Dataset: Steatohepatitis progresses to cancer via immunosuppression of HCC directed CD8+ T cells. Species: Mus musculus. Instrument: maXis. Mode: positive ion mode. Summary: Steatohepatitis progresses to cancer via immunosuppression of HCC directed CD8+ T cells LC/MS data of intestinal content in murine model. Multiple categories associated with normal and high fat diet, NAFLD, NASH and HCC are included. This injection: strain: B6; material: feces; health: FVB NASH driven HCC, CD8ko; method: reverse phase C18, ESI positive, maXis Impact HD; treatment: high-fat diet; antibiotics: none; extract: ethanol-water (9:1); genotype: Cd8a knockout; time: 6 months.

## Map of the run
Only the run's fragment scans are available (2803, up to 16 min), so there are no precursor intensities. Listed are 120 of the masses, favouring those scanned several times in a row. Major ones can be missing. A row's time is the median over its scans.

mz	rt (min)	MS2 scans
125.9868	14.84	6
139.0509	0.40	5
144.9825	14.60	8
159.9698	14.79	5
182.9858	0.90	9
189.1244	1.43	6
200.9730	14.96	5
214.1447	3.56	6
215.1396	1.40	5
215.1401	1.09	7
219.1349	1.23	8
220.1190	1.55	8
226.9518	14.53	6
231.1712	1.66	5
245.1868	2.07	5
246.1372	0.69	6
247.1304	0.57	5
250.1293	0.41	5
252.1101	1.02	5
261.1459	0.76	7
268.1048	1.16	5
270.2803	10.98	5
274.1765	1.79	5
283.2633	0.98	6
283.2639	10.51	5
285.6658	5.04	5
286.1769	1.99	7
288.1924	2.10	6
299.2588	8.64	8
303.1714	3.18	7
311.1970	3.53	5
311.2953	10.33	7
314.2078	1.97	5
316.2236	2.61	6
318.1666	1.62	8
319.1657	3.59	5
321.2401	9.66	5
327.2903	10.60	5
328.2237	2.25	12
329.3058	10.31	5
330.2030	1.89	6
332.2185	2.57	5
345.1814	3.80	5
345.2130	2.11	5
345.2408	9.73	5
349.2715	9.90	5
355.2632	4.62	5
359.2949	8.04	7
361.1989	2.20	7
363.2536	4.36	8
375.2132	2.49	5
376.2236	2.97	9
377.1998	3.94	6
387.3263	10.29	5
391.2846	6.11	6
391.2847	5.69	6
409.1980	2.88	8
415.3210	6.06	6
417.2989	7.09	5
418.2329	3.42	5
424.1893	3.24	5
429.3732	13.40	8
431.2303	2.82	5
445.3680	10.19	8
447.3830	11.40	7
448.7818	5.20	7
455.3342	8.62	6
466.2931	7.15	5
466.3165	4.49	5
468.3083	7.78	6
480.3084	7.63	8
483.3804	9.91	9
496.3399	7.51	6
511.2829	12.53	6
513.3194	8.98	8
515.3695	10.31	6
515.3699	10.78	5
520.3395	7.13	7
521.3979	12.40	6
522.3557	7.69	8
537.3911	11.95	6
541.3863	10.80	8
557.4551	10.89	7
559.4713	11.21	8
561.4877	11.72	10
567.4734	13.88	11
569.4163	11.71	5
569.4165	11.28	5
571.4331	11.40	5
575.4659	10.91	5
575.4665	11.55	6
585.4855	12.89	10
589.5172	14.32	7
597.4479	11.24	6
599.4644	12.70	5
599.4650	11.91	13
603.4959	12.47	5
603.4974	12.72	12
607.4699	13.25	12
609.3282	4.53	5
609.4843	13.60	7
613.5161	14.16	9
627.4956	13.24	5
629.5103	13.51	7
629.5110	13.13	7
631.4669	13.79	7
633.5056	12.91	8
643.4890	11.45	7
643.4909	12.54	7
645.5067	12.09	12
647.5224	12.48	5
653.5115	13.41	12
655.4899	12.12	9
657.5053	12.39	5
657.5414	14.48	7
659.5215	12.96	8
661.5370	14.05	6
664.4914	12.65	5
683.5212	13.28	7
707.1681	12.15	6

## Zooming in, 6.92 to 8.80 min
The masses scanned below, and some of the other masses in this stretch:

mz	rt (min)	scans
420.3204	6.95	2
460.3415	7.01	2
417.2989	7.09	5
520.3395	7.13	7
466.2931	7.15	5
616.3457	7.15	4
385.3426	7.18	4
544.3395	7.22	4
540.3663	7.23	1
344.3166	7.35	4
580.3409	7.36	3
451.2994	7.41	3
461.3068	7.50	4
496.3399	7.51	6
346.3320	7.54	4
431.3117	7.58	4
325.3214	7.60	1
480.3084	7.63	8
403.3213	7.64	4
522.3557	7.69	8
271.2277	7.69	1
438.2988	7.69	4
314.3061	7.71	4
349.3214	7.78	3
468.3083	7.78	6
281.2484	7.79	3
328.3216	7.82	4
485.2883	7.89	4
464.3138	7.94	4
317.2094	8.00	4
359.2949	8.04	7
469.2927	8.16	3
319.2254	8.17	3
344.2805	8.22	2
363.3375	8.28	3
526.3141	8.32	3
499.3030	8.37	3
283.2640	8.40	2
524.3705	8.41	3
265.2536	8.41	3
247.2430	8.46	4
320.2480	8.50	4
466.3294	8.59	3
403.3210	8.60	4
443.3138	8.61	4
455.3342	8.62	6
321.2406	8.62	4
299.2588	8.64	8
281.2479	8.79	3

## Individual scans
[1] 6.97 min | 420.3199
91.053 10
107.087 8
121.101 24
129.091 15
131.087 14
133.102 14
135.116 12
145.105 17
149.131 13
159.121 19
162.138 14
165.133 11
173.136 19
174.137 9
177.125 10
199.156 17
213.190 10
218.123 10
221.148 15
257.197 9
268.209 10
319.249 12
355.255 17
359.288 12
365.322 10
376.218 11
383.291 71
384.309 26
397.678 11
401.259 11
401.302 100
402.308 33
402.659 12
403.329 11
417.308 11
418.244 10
Fragments with one fitting formula: 131.087 C10H11+, 107.087 C8H11+.

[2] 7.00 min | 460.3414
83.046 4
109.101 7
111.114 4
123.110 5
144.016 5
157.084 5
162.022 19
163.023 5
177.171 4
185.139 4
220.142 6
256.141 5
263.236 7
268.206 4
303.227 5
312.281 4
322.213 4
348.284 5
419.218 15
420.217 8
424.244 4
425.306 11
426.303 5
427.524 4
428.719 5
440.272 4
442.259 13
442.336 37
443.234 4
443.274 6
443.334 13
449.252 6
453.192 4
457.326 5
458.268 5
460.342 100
Losses from the precursor: H2O + NH3 to 425.306. Tentative composition C28H46NO4+. This scan alone may not settle the call.

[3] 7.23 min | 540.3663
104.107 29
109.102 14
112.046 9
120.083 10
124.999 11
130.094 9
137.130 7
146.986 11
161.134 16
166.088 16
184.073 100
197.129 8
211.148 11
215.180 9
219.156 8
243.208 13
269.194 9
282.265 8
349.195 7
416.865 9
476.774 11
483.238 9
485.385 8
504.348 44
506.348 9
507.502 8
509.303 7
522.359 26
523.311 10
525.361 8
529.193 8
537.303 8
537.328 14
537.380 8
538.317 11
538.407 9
Losses from the precursor: H2O to 522.359, 2 H2O to 504.348. Assigned product ions: 504.348 C26H51NO6P+, 184.073 C5H15NO4P+. Tentative composition C26H55NO8P+. Likely class: Glycerophospholipids.

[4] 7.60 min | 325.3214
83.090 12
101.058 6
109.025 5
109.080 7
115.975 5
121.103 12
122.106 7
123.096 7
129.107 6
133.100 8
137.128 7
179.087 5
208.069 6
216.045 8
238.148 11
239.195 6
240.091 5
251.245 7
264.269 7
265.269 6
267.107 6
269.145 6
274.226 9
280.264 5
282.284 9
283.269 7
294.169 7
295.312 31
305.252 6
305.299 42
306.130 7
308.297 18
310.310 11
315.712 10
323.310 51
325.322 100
Losses from the precursor: NH3 to 308.297, CH2O to 295.312, C2H7N to 280.264. Tentative composition C20H41N2O+.

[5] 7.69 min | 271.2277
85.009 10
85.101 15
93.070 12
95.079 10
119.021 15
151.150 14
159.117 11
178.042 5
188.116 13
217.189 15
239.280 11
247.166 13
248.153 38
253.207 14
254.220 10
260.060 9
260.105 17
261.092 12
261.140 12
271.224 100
Fragments with one fitting formula: 151.150 C11H19+, 85.101 C6H13+.

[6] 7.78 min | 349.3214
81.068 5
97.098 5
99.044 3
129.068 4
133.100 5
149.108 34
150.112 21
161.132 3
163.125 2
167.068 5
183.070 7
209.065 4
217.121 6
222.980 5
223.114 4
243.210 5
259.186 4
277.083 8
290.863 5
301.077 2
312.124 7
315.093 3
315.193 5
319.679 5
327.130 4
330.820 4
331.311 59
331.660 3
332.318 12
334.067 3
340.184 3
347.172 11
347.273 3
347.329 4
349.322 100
Losses from the precursor: H2O to 331.311. Fragment formulas: 331.311 C22H39N2+, 161.132 C12H17+, 149.108 C9H13N2+. Tentative composition C22H41N2O+.

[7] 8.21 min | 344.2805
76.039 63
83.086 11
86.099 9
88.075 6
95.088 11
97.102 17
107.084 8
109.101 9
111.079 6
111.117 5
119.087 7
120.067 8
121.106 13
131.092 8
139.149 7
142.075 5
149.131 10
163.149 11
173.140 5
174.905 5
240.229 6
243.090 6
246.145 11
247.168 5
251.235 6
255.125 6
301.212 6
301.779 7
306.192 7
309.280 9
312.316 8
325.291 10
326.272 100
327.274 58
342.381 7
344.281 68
Ion formula C19H38NO4+; adduct and structure open.

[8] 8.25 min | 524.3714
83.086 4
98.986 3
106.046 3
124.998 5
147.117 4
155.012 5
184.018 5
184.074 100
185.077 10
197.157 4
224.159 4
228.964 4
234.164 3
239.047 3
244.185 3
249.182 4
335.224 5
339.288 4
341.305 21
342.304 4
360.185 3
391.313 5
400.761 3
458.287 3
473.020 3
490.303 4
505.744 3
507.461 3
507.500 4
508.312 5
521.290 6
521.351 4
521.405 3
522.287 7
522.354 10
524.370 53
Assigned product ions: 342.304 C20H40NO3+, 341.305 C21H41O3+, 339.288 C21H39O3+, 184.074 C5H15NO4P+, 184.018 C7H7NO3P+, 83.086 C6H11+. Ion formula C26H55NO7P+; adduct and structure open. Likely class: Glycerophospholipids.

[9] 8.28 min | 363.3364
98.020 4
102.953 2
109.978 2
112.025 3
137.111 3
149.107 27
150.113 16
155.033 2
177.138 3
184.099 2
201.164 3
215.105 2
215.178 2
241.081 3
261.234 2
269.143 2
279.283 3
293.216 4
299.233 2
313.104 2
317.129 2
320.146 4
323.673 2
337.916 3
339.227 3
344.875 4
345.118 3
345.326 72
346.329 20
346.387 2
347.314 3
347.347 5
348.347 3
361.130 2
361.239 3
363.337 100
Losses from the precursor: H2O to 345.326. C23H43N2O+; most likely C23H42N2O as [M+H]+. No structure assigned. This scan alone may not settle the call.

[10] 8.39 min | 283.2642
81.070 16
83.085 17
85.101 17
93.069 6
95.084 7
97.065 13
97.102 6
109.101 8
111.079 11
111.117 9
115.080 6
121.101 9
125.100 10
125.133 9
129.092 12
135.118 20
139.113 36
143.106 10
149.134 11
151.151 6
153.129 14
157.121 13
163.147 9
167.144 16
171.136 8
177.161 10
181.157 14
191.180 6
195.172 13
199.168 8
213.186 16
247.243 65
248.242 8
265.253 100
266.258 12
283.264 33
Ion formula C18H35O2+; adduct and structure open.

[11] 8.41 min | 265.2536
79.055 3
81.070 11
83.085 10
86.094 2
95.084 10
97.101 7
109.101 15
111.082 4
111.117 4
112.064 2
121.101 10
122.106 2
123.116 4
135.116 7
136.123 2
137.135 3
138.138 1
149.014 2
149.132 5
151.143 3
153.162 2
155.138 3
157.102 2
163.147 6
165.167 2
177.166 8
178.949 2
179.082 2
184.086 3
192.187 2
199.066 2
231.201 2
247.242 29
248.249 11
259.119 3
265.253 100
Ion formula C18H33O+; adduct and structure open.

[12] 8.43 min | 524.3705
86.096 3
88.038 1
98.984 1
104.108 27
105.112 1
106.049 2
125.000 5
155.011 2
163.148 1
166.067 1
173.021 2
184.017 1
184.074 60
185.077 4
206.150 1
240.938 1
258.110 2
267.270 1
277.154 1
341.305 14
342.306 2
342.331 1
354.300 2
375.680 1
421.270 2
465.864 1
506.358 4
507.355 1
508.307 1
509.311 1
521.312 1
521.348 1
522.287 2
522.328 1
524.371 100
Fragment formulas: 341.305 C21H41O3+, 184.074 C5H15NO4P+, 104.108 C5H14NO+. Lipid: LPC 18:0 (C26H54NO7P, [M+H]+).

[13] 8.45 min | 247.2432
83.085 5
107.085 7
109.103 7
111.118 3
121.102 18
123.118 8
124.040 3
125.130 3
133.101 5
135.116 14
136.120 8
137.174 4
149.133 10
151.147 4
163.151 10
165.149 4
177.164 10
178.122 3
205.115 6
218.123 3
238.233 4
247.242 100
Ion formula C18H31+; adduct and structure open.

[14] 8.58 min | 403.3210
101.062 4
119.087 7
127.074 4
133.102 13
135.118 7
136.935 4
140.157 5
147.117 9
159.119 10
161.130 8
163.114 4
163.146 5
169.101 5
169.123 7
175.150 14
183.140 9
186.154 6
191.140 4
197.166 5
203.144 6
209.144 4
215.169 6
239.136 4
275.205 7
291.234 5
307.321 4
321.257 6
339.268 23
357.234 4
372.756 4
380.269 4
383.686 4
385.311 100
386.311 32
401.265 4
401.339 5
Ion formula C26H43O3+; adduct and structure open.
Candidates for C26H42O3 [M+H]+, with the chance of each: 14% CC(CCC(C)C1CCC2C3CC=C4CC(O)CCC4(C)C3CCC12C)C(=O)O | 86% other

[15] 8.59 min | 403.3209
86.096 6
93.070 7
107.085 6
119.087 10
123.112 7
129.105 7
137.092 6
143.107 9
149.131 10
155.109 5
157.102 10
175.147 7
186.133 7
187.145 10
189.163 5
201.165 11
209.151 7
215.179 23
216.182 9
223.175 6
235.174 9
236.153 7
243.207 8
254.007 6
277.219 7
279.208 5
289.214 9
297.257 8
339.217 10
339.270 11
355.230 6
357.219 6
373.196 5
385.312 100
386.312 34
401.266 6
Assigned product ions: 385.312 C26H41O2+, 339.270 C24H35O+, 215.179 C16H23+, 201.165 C15H21+. Ion formula C26H43O3+; adduct and structure open. Likely class: Steroids and steroid derivatives.

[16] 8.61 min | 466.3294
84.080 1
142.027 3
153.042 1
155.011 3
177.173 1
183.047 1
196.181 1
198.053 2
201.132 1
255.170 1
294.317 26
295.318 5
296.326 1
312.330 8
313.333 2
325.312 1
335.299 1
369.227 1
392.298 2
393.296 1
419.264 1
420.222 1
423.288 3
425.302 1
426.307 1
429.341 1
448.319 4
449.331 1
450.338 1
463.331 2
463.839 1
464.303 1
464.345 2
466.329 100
C23H49NO6P+; most likely C23H48NO6P as [M+H]+. No structure assigned. Likely class: Glycerophospholipids.
Candidates for C23H48NO6P [M+H]+, with the chance of each: 9% CCCCCCCCC=CCCCCCCCCNCCOP(=O)(O)OCC(O)CO (in silico) | 91% other

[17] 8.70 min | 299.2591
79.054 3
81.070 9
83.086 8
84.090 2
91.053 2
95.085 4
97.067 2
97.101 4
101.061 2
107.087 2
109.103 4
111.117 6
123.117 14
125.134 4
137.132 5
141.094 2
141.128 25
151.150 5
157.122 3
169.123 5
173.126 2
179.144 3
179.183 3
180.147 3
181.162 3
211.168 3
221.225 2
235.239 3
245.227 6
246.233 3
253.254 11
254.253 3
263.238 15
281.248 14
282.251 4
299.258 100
Assigned product ions: 263.238 C18H31O+, 141.128 C9H17O+, 123.117 C9H15+. Ion formula C18H35O3+; adduct and structure open.

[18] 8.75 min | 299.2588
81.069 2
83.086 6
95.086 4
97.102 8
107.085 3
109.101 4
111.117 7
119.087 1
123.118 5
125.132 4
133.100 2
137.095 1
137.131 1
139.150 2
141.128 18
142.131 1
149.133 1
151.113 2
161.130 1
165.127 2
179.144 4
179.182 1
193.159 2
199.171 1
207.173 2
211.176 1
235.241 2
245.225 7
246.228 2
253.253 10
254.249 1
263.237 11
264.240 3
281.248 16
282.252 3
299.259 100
Ion formula C18H35O3+; adduct and structure open.

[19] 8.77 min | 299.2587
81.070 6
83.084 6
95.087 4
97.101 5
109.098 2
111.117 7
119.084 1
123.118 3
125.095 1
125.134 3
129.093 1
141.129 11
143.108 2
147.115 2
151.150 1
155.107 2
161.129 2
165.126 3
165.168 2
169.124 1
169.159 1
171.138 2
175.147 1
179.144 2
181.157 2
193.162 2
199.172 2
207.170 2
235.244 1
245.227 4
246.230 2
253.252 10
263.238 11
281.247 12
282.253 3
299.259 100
Ion formula C18H35O3+; adduct and structure open.

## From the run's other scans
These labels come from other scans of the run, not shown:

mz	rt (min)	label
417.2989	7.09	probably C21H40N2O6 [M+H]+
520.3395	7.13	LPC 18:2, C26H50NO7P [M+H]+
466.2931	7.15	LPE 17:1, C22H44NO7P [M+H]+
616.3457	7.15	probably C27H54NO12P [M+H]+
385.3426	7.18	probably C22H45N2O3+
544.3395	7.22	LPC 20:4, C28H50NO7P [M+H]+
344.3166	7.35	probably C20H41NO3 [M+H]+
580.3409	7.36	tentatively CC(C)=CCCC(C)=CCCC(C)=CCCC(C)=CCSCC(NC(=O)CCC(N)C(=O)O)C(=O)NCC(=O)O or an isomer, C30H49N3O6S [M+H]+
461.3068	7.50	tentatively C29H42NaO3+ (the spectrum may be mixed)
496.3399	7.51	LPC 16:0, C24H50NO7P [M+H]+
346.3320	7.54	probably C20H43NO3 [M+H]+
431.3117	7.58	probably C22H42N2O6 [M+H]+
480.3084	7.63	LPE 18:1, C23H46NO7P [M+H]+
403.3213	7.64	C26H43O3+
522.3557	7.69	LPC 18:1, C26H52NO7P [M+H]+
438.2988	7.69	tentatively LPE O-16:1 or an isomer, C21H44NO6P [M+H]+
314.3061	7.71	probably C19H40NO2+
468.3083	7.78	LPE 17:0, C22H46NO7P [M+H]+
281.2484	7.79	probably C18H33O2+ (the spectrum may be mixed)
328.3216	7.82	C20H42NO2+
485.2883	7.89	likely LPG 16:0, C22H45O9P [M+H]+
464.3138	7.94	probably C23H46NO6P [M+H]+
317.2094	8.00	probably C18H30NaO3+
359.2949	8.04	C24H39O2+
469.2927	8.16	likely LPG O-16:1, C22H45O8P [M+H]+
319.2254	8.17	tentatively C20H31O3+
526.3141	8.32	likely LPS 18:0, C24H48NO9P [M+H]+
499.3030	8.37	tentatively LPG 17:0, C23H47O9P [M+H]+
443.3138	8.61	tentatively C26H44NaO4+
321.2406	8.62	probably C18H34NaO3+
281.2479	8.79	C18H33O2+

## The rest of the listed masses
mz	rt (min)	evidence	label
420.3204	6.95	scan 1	not assigned
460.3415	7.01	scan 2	tentatively C28H46NO4+
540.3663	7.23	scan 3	tentatively C26H55NO8P+
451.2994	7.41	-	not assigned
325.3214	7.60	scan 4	tentatively C20H41N2O+
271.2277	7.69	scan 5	not assigned
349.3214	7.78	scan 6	tentatively C22H41N2O+
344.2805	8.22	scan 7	C19H38NO4+
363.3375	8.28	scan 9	probably C23H42N2O [M+H]+
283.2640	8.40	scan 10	C18H35O2+
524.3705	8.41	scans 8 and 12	LPC 18:0, C26H54NO7P [M+H]+
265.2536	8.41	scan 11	C18H33O+
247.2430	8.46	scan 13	C18H31+
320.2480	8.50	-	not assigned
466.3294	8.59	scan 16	probably C23H48NO6P [M+H]+
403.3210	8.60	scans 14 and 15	C26H43O3+
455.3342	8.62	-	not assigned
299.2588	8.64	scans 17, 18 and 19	C18H35O3+